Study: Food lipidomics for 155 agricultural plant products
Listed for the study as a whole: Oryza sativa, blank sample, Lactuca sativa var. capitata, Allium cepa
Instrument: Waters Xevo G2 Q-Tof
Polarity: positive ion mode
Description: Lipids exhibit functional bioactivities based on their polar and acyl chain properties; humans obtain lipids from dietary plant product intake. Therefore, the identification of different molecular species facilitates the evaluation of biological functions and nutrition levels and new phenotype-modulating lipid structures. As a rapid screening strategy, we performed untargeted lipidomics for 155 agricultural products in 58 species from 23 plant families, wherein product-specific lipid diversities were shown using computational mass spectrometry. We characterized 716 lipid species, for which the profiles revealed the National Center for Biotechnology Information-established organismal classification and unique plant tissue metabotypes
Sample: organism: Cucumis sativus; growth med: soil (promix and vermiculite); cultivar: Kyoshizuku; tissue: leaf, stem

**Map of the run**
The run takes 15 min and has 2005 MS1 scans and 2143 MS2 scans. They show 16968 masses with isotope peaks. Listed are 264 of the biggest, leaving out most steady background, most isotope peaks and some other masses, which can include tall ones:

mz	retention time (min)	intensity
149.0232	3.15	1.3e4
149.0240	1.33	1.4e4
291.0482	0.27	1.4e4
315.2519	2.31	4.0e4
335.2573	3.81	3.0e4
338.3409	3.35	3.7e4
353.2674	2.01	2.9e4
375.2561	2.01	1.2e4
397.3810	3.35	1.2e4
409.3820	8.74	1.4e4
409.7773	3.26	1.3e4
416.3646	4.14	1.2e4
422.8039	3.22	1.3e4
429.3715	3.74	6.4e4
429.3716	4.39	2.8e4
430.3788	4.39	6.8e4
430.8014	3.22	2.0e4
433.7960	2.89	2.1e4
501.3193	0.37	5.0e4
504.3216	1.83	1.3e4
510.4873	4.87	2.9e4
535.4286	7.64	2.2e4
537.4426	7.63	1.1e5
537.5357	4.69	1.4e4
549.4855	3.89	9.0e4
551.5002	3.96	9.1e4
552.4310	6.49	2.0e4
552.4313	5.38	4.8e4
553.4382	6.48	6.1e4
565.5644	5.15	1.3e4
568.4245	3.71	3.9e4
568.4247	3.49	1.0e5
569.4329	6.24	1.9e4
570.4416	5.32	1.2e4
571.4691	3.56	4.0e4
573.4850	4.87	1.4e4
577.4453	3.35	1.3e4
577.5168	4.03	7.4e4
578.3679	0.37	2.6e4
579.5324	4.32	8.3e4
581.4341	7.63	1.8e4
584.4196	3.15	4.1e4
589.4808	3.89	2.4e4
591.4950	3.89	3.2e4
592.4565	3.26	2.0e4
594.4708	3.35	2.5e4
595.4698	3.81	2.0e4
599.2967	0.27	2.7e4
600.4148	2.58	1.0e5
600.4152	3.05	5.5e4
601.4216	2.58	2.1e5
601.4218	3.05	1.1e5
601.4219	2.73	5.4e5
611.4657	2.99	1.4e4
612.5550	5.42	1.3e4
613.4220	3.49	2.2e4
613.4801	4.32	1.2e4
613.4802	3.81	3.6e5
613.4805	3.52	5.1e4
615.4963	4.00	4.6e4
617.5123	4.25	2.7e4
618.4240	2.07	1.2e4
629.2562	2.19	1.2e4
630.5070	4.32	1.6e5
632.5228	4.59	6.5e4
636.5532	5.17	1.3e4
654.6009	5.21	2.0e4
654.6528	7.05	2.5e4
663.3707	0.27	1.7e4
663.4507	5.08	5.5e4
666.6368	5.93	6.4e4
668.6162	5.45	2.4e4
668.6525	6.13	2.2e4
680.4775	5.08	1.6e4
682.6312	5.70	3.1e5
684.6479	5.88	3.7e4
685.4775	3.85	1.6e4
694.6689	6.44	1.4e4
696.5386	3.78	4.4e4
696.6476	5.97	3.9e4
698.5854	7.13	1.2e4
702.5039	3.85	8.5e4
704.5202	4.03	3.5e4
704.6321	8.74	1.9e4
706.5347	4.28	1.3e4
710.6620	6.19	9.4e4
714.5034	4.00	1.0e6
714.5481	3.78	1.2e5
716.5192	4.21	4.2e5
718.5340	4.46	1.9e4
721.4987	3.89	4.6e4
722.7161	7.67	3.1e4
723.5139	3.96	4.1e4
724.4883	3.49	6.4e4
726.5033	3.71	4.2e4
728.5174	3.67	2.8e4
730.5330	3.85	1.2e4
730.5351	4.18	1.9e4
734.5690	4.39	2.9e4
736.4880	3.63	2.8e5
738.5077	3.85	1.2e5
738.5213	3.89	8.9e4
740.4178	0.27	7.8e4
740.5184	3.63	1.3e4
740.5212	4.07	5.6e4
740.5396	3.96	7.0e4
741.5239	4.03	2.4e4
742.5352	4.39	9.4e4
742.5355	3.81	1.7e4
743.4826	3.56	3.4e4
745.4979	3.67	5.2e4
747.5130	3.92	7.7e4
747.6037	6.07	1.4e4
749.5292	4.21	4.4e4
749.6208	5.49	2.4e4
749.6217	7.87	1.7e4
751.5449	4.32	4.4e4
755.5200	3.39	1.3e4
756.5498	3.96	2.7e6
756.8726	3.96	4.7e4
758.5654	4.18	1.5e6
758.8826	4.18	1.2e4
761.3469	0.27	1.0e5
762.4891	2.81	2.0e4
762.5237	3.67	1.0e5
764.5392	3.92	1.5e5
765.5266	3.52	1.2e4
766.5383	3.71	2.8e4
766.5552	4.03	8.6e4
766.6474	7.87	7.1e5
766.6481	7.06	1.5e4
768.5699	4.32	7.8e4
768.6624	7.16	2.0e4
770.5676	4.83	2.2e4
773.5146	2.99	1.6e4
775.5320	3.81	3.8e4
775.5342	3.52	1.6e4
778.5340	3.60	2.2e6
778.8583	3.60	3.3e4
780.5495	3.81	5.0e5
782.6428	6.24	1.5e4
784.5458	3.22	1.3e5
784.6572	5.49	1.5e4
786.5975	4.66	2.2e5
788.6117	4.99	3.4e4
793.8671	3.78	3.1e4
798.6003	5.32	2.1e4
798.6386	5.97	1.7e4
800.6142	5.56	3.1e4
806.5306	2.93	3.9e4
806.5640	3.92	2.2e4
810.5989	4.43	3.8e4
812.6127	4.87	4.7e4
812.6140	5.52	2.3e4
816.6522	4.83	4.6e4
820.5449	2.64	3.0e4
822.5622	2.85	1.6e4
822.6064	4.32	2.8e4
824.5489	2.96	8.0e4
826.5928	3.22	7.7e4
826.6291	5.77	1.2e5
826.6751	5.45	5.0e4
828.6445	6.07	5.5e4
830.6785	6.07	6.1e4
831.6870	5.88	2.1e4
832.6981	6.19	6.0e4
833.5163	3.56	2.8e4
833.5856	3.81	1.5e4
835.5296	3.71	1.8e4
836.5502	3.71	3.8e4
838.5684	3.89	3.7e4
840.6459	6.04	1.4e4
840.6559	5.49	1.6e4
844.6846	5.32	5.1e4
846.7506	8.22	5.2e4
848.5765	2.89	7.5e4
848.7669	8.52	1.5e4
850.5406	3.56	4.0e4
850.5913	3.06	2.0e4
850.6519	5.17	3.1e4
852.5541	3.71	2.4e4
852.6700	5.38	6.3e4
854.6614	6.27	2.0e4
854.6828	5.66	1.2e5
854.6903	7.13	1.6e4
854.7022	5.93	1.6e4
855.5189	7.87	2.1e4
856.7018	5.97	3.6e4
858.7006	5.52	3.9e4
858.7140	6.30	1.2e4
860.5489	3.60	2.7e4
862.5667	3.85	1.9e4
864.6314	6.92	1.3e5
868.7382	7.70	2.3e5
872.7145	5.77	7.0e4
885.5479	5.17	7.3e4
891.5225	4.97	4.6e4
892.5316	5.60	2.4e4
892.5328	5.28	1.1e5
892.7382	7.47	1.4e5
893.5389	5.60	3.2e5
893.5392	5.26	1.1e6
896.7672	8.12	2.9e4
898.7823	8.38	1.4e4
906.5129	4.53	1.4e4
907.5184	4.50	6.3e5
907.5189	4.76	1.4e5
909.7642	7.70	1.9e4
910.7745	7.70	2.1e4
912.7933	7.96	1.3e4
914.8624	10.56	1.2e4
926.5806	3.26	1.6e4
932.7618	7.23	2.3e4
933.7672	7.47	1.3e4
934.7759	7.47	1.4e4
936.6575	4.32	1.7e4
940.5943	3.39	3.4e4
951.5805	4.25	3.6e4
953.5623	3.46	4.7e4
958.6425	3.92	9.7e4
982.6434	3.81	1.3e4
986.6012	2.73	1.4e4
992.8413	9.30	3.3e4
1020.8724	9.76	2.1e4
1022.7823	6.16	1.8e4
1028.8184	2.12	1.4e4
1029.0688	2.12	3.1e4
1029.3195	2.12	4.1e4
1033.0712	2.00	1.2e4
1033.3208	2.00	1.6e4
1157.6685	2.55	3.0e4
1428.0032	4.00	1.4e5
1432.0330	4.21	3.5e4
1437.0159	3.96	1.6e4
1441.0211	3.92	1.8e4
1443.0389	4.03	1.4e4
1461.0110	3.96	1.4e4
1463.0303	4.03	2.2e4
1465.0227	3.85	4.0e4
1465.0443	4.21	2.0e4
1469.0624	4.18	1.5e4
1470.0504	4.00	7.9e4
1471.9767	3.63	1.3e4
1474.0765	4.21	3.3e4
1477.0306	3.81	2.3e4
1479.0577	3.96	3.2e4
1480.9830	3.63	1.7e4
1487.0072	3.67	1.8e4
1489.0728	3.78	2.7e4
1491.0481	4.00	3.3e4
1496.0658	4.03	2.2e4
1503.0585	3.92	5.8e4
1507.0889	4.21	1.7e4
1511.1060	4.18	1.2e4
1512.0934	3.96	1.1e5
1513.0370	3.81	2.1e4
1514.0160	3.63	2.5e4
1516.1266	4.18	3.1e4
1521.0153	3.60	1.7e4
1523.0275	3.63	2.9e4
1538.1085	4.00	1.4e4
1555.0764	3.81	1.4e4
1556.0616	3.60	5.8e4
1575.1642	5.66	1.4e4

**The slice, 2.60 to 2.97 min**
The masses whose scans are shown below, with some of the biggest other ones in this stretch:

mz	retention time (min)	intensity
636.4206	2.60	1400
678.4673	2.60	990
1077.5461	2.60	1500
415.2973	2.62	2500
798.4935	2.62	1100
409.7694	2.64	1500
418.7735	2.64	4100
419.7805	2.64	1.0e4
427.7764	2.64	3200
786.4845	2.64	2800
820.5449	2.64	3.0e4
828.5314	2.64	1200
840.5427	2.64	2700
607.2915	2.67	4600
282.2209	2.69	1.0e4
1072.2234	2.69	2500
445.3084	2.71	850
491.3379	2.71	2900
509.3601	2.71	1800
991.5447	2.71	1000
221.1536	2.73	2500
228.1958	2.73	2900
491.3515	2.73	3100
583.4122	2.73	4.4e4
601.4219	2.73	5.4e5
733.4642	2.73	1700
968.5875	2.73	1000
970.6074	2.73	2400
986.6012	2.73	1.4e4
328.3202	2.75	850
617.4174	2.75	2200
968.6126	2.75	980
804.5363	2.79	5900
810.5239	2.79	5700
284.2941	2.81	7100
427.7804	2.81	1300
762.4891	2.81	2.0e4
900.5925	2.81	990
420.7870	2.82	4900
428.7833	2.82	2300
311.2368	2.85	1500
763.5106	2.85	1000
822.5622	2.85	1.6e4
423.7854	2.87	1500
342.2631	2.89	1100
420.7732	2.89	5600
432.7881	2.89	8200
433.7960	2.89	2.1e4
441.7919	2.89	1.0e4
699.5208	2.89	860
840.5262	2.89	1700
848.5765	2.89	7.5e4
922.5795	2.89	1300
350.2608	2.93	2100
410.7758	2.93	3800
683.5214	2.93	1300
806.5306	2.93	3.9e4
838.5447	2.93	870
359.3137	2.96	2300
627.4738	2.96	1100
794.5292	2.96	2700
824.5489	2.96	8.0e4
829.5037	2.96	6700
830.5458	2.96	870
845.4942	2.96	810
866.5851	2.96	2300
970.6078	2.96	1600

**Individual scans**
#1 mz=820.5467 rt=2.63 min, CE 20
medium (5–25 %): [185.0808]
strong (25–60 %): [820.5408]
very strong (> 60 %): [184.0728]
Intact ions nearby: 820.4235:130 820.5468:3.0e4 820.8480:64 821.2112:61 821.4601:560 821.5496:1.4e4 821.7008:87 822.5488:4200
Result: Likely the lipid PC 38:7;O (C46H78NO9P, [M+H]+).
Annotated peaks: 184.0728 C5H15NO4P+ | 185.0808 C9H13O4+ | 820.5408 C46H79NO9P+ precursor

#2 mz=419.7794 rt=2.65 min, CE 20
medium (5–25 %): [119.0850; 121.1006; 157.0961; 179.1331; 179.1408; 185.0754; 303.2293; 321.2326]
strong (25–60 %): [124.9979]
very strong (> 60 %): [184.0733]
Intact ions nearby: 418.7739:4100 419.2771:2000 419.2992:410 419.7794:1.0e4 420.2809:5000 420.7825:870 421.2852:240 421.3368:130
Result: Reads as multiply charged ion. This ion alone may not settle the call.

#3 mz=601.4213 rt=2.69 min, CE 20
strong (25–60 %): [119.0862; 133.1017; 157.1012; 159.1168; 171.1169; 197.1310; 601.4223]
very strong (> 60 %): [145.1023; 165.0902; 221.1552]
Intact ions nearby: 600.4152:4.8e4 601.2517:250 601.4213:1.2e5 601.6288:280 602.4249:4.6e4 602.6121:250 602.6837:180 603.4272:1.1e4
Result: Ion formula C40H57O4+; adduct and structure open. Class: Prenol lipids.
Annotated peaks: 119.0862 C9H11+ | 133.1017 C10H13+ | 145.1023 C11H13+ | 157.1012 C12H13+ | 159.1168 C12H15+ | 165.0902 C10H13O2+ | 171.1169 C13H15+ | 197.1310 C15H17+ | 221.1552 C14H21O2+ | 601.4223 C40H57O4+ precursor

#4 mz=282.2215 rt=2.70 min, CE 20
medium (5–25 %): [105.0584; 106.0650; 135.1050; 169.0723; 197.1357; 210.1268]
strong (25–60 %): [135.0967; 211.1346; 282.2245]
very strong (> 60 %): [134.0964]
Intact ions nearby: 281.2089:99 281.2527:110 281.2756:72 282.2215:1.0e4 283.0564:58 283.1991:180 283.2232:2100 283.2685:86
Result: Ion formula C20H28N+; adduct and structure open.
Chance of each structure for C20H27N [M+H]+: 25% N-phenyl-4-(2,4,4-trimethylpentan-2-yl)aniline, CC(C)(C)CC(C)(C)c1ccc(Nc2ccccc2)cc1 | 75% not listed
Annotated peaks: 106.0650 C7H8N+ loss of C13H20 | 134.0964 C9H12N+ loss of C11H16 | 210.1268 C15H16N+ loss of C5H12 | 282.2245 C20H28N+ precursor

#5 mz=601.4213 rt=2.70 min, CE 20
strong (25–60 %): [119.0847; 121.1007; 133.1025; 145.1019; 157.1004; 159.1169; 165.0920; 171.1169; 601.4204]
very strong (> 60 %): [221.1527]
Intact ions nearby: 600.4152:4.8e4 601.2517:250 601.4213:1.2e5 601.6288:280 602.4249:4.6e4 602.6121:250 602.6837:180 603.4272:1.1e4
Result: Ion formula C40H57O4+; adduct and structure open.
Annotated peaks: 119.0847 C9H11+ | 133.1025 C10H13+ | 145.1019 C11H13+ | 157.1004 C12H13+ | 159.1169 C12H15+ | 165.0920 C10H13O2+ | 171.1169 C13H15+ | 221.1527 C14H21O2+ | 601.4204 C40H57O4+ precursor

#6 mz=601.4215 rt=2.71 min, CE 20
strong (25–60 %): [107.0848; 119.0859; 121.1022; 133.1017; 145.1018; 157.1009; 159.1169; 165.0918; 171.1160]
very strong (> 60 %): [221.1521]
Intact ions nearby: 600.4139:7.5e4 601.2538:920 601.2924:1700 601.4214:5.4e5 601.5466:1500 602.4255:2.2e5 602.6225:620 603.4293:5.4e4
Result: Ion formula C40H57O4+; adduct and structure open.
Annotated peaks: 107.0848 C8H11+ | 119.0859 C9H11+ | 133.1017 C10H13+ | 145.1018 C11H13+ | 157.1009 C12H13+ | 159.1169 C12H15+ | 165.0918 C10H13O2+ | 171.1160 C13H15+ | 221.1521 C14H21O2+

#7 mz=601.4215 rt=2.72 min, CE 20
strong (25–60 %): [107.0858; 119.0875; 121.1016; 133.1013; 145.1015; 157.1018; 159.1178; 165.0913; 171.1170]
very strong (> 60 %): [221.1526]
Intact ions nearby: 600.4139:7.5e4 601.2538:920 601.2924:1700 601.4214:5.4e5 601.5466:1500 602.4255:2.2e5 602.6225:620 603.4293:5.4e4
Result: Ion formula C40H57O4+; adduct and structure open.
Annotated peaks: 107.0858 C8H11+ | 133.1013 C10H13+ | 145.1015 C11H13+ | 157.1018 C12H13+ | 159.1178 C12H15+ | 165.0913 C10H13O2+ | 171.1170 C13H15+ | 221.1526 C14H21O2+

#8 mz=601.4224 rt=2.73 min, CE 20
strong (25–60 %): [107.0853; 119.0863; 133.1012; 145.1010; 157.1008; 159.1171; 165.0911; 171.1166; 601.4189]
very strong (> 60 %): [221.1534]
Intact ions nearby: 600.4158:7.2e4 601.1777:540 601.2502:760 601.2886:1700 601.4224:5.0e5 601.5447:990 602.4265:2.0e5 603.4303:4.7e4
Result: Ion formula C40H57O4+; adduct and structure open. Class: Prenol lipids.
Annotated peaks: 107.0853 C8H11+ | 119.0863 C9H11+ | 133.1012 C10H13+ | 145.1010 C11H13+ | 157.1008 C12H13+ | 159.1171 C12H15+ | 165.0911 C10H13O2+ | 171.1166 C13H15+ | 221.1534 C14H21O2+ | 601.4189 C40H57O4+ precursor

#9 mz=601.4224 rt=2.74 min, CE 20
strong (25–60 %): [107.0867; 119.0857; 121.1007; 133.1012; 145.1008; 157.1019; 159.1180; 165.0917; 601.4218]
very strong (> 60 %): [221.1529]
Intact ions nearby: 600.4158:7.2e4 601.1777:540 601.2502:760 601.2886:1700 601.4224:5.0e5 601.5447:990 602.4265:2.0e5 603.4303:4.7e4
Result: Ion formula C40H57O4+; adduct and structure open.
Annotated peaks: 107.0867 C8H11+ | 119.0857 C9H11+ | 133.1012 C10H13+ | 145.1008 C11H13+ | 157.1019 C12H13+ | 159.1180 C12H15+ | 165.0917 C10H13O2+ | 221.1529 C14H21O2+ | 601.4218 C40H57O4+ precursor

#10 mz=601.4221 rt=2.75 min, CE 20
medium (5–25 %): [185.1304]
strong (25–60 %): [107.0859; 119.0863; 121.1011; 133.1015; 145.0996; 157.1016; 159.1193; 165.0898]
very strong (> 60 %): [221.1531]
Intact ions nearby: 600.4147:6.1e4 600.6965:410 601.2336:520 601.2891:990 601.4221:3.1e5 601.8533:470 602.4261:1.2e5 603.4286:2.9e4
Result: Ion formula C40H57O4+; adduct and structure open.
Annotated peaks: 107.0859 C8H11+ | 119.0863 C9H11+ | 133.1015 C10H13+ | 145.0996 C11H13+ | 157.1016 C12H13+ | 165.0898 C10H13O2+ | 221.1531 C14H21O2+

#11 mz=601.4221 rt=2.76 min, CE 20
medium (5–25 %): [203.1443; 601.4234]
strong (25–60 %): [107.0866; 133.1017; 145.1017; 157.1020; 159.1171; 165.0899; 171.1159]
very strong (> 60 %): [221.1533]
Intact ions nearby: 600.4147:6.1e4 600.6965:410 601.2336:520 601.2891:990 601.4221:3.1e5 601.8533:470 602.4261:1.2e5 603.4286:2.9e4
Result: Ion formula C40H57O4+; adduct and structure open. Class: Prenol lipids.
Annotated peaks: 107.0866 C8H11+ | 133.1017 C10H13+ | 145.1017 C11H13+ | 157.1020 C12H13+ | 159.1171 C12H15+ | 165.0899 C10H13O2+ | 171.1159 C13H15+ | 203.1443 C14H19O+ | 221.1533 C14H21O2+ | 601.4234 C40H57O4+ precursor

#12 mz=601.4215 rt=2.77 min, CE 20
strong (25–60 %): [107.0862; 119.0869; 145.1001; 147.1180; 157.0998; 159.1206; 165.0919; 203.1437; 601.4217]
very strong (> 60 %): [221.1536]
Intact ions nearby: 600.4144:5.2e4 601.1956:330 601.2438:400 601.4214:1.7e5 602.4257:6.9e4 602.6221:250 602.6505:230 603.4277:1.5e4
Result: Tentative composition C40H57O4+.
Annotated peaks: 107.0862 C8H11+ | 119.0869 C9H11+ | 145.1001 C11H13+ | 147.1180 C11H15+ | 157.0998 C12H13+ | 165.0919 C10H13O2+ | 203.1437 C14H19O+ | 221.1536 C14H21O2+ | 601.4217 C40H57O4+ precursor

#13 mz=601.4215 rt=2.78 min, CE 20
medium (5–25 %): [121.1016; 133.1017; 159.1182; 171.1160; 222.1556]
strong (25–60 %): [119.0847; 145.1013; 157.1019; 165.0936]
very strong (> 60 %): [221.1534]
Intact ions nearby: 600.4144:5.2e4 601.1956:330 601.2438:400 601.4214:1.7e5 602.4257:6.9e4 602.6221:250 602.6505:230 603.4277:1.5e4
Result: Ion formula C40H57O4+; adduct and structure open. Class: Prenol lipids.
Annotated peaks: 119.0847 C9H11+ | 133.1017 C10H13+ | 145.1013 C11H13+ | 157.1019 C12H13+ | 159.1182 C12H15+ | 171.1160 C13H15+ | 221.1534 C14H21O2+

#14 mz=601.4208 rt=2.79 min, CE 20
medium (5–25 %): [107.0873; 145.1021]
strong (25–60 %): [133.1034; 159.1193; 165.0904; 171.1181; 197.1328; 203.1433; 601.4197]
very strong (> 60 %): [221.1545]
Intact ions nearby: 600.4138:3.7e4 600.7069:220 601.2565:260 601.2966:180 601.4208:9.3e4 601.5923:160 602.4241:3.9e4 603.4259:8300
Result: Ion formula C40H57O4+; adduct and structure open. Class: Prenol lipids.
Annotated peaks: 107.0873 C8H11+ | 145.1021 C11H13+ | 165.0904 C10H13O2+ | 171.1181 C13H15+ | 197.1328 C15H17+ | 203.1433 C14H19O+ | 221.1545 C14H21O2+ | 601.4197 C40H57O4+ precursor

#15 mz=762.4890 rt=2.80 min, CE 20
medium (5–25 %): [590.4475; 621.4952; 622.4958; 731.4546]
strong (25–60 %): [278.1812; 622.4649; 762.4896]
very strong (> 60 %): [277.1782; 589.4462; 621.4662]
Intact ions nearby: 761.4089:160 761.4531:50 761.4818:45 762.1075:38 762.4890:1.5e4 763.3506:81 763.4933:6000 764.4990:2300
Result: Tentatively the lipid PE 34:3;O3 (C39H72NO11P, [M+H]+).
Annotated peaks: 277.1782 C17H25O3+ | 589.4462 C36H61O6+ | 731.4546 C38H68O11P+ loss of CH5N | 762.4896 C39H73NO11P+ precursor

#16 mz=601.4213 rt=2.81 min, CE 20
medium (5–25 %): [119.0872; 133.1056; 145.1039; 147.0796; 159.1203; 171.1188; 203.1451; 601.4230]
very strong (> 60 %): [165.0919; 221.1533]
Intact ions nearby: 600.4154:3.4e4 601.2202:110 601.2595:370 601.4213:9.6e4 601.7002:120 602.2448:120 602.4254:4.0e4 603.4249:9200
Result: Ion formula C40H57O4+; adduct and structure open.
Annotated peaks: 119.0872 C9H11+ | 147.0796 C10H11O+ | 165.0919 C10H13O2+ | 171.1188 C13H15+ | 203.1451 C14H19O+ | 221.1533 C14H21O2+ | 601.4230 C40H57O4+ precursor

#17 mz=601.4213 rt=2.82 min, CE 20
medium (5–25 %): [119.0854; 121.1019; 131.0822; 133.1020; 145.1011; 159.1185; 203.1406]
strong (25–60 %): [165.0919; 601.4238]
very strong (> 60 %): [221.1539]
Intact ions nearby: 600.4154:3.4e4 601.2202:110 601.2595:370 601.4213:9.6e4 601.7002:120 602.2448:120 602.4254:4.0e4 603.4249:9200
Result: Ion formula C40H57O4+; adduct and structure open.
Annotated peaks: 119.0854 C9H11+ | 133.1020 C10H13+ | 145.1011 C11H13+ | 159.1185 C12H15+ | 165.0919 C10H13O2+ | 221.1539 C14H21O2+ | 601.4238 C40H57O4+ precursor

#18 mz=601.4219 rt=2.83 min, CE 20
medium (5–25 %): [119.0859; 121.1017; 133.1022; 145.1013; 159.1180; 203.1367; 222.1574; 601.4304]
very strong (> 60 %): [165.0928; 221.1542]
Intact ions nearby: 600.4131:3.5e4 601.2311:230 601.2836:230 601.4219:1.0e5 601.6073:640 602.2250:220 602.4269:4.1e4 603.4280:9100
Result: Ion formula C40H57O4+; adduct and structure open. Class: Prenol lipids.
Annotated peaks: 119.0859 C9H11+ | 133.1022 C10H13+ | 145.1013 C11H13+ | 159.1180 C12H15+ | 165.0928 C10H13O2+ | 221.1542 C14H21O2+ | 601.4304 C40H57O4+ precursor

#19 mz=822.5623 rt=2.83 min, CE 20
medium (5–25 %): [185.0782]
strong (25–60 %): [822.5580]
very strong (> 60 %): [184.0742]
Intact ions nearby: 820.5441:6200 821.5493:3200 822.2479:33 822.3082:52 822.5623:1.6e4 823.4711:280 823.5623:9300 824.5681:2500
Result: Likely the lipid PC 38:6;O (C46H80NO9P, [M+H]+).

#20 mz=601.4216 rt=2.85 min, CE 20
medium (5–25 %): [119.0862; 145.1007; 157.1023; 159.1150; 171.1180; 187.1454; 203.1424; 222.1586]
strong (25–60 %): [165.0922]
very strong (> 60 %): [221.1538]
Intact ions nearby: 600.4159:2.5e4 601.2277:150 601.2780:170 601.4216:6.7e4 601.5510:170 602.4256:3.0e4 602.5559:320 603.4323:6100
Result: Ion formula C40H57O4+; adduct and structure open.
Annotated peaks: 119.0862 C9H11+ | 145.1007 C11H13+ | 157.1023 C12H13+ | 165.0922 C10H13O2+ | 171.1180 C13H15+ | 203.1424 C14H19O+ | 221.1538 C14H21O2+

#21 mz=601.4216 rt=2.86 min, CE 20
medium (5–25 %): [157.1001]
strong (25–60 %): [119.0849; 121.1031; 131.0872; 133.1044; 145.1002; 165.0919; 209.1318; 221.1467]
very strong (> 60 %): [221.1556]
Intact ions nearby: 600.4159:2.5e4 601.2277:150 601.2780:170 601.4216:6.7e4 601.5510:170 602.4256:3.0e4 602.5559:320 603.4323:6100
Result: Ion formula C40H57O4+; adduct and structure open.
Annotated peaks: 119.0849 C9H11+ | 131.0872 C10H11+ | 145.1002 C11H13+ | 157.1001 C12H13+ | 165.0919 C10H13O2+ | 209.1318 C16H17+ | 221.1556 C14H21O2+

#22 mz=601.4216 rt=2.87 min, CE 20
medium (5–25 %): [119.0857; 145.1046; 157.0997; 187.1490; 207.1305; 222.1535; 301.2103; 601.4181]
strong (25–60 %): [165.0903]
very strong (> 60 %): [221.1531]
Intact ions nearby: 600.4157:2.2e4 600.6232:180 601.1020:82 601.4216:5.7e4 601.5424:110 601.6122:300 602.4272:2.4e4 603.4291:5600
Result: Ion formula C40H57O4+; adduct and structure open.
Annotated peaks: 119.0857 C9H11+ | 157.0997 C12H13+ | 165.0903 C10H13O2+ | 187.1490 C14H19+ | 221.1531 C14H21O2+ | 601.4181 C40H57O4+ precursor

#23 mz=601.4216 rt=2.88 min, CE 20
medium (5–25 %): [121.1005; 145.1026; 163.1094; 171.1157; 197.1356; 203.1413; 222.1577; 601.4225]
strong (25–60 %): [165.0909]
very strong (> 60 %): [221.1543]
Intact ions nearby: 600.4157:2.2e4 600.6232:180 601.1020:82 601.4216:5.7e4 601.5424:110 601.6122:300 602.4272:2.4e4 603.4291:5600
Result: Ion formula C40H57O4+; adduct and structure open.
Annotated peaks: 145.1026 C11H13+ | 165.0909 C10H13O2+ | 171.1157 C13H15+ | 203.1413 C14H19O+ | 221.1543 C14H21O2+ | 601.4225 C40H57O4+ precursor

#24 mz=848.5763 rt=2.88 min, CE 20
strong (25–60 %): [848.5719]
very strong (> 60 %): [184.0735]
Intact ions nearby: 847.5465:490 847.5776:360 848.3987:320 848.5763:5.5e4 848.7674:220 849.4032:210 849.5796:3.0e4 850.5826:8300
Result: Likely the lipid PC 40:7;O (C48H82NO9P, [M+H]+). This scan alone may not settle the call.
Annotated peaks: 184.0735 C5H15NO4P+ | 848.5719 C48H83NO9P+ precursor

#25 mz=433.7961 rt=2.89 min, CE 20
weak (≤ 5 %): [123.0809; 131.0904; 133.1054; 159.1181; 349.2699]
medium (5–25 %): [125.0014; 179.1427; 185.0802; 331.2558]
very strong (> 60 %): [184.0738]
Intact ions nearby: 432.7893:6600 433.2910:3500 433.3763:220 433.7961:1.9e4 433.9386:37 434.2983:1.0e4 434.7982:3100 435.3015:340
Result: Reads as multiply charged ion. This ion alone may not settle the call.

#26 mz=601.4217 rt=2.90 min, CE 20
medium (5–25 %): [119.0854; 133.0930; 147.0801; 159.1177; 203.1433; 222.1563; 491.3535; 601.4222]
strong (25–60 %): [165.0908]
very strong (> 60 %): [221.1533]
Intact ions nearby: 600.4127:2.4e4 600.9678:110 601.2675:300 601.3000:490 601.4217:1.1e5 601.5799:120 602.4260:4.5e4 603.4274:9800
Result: Ion formula C40H57O4+; adduct and structure open.
Annotated peaks: 119.0854 C9H11+ | 147.0801 C10H11O+ | 159.1177 C12H15+ | 165.0908 C10H13O2+ | 203.1433 C14H19O+ | 221.1533 C14H21O2+ | 491.3535 C33H47O3+ loss of C7H10O | 601.4222 C40H57O4+ precursor

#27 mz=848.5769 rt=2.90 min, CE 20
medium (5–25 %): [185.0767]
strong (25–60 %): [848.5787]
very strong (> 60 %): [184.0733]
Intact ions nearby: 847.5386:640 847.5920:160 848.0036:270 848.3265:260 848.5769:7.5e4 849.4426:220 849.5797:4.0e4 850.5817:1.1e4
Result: Likely the lipid PC 40:7;O (C48H82NO9P, [M+H]+).
Annotated peaks: 184.0733 C5H15NO4P+ | 848.5787 C48H83NO9P+ precursor

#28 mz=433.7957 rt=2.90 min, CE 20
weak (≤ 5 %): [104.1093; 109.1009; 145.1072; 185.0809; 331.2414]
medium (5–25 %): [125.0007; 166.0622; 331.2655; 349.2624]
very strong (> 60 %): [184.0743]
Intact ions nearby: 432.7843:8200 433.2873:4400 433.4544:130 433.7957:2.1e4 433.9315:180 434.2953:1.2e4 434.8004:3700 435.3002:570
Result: Reads as multiply charged ion. This ion alone may not settle the call.

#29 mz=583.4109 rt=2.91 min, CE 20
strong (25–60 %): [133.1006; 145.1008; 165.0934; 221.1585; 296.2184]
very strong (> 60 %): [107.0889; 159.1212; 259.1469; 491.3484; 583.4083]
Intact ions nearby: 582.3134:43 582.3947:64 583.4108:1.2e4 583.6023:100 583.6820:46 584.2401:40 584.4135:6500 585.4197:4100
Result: Tentative composition C40H55O3+. This scan alone may not settle the call. Some main peaks are unassigned, so the spectrum may be mixed.

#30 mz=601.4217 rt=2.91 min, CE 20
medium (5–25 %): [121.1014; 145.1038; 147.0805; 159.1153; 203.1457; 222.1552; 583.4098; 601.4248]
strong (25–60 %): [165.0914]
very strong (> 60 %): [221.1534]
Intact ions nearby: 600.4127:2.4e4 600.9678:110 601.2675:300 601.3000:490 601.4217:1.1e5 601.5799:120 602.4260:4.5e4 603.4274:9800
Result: Ion formula C40H57O4+; adduct and structure open. Class: Prenol lipids.
Annotated peaks: 147.0805 C10H11O+ | 159.1153 C12H15+ | 165.0914 C10H13O2+ | 221.1534 C14H21O2+ | 583.4098 C40H55O3+ loss of H2O | 601.4248 C40H57O4+ precursor

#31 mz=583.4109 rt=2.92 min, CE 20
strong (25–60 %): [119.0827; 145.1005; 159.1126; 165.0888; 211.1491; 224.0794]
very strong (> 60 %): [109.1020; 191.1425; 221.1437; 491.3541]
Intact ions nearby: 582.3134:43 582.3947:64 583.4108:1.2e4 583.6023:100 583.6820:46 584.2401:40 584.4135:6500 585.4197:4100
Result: Comes out with scan 30, which has this ion among its fragments, so it may be a piece broken off in the ion source. Going by this scan only: Tentative composition C40H55O3+. This scan alone may not settle the call. Some main peaks are unassigned, so the spectrum may be mixed.

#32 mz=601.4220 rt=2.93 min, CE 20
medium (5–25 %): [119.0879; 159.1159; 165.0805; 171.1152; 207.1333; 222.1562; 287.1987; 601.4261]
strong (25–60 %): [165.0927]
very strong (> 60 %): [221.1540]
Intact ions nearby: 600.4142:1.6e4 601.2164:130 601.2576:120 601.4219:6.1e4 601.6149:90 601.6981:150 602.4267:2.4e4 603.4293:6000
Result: Ion formula C40H57O4+; adduct and structure open. Class: Prenol lipids.
Annotated peaks: 159.1159 C12H15+ | 165.0927 C10H13O2+ | 171.1152 C13H15+ | 221.1540 C14H21O2+ | 287.1987 C19H27O2+ | 601.4261 C40H57O4+ precursor

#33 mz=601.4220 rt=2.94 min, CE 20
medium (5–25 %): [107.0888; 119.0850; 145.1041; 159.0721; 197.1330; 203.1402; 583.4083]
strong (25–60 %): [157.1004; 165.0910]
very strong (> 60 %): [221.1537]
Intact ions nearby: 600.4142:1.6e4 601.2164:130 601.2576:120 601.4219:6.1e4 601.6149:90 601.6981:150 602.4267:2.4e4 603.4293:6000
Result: Tentative composition C40H57O4+.
Annotated peaks: 119.0850 C9H11+ | 157.1004 C12H13+ | 165.0910 C10H13O2+ | 197.1330 C15H17+ | 221.1537 C14H21O2+ | 583.4083 C40H55O3+ loss of H2O

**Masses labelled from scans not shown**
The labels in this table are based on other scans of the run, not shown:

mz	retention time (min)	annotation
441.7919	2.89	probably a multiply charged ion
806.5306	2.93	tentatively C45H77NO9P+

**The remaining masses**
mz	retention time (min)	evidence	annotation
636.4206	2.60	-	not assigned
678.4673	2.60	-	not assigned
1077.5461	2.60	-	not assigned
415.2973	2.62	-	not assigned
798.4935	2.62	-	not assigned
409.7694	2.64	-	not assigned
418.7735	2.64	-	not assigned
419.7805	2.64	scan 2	probably a multiply charged ion
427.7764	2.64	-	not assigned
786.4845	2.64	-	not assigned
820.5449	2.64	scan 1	likely PC 38:7;O, C46H78NO9P [M+H]+
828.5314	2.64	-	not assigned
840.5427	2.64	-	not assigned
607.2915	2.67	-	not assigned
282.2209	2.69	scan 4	C20H28N+
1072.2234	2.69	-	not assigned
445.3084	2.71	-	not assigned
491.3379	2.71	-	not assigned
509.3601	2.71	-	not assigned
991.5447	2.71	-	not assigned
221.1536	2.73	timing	probably an in-source fragment of the molecule that gives 601.4219 (C40H57O4+)
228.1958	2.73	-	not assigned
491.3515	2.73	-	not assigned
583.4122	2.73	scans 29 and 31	tentatively C40H55O3+ (the spectrum may be mixed)
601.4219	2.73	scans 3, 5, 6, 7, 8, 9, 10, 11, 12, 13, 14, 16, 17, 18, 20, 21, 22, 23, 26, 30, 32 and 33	C40H57O4+
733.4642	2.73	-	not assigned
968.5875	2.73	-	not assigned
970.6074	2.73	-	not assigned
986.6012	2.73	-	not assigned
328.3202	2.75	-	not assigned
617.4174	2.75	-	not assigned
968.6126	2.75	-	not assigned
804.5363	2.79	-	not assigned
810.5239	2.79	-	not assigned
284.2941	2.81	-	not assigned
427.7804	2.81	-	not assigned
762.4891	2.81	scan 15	tentatively PE 34:3;O3, C39H72NO11P [M+H]+
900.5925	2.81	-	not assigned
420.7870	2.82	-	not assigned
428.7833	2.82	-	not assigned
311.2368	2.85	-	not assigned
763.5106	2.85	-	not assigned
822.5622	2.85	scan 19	likely PC 38:6;O, C46H80NO9P [M+H]+
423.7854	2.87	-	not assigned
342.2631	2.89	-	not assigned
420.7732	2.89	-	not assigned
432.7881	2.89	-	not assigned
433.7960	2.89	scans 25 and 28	probably a multiply charged ion
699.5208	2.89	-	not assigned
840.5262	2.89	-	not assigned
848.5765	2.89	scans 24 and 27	likely PC 40:7;O, C48H82NO9P [M+H]+
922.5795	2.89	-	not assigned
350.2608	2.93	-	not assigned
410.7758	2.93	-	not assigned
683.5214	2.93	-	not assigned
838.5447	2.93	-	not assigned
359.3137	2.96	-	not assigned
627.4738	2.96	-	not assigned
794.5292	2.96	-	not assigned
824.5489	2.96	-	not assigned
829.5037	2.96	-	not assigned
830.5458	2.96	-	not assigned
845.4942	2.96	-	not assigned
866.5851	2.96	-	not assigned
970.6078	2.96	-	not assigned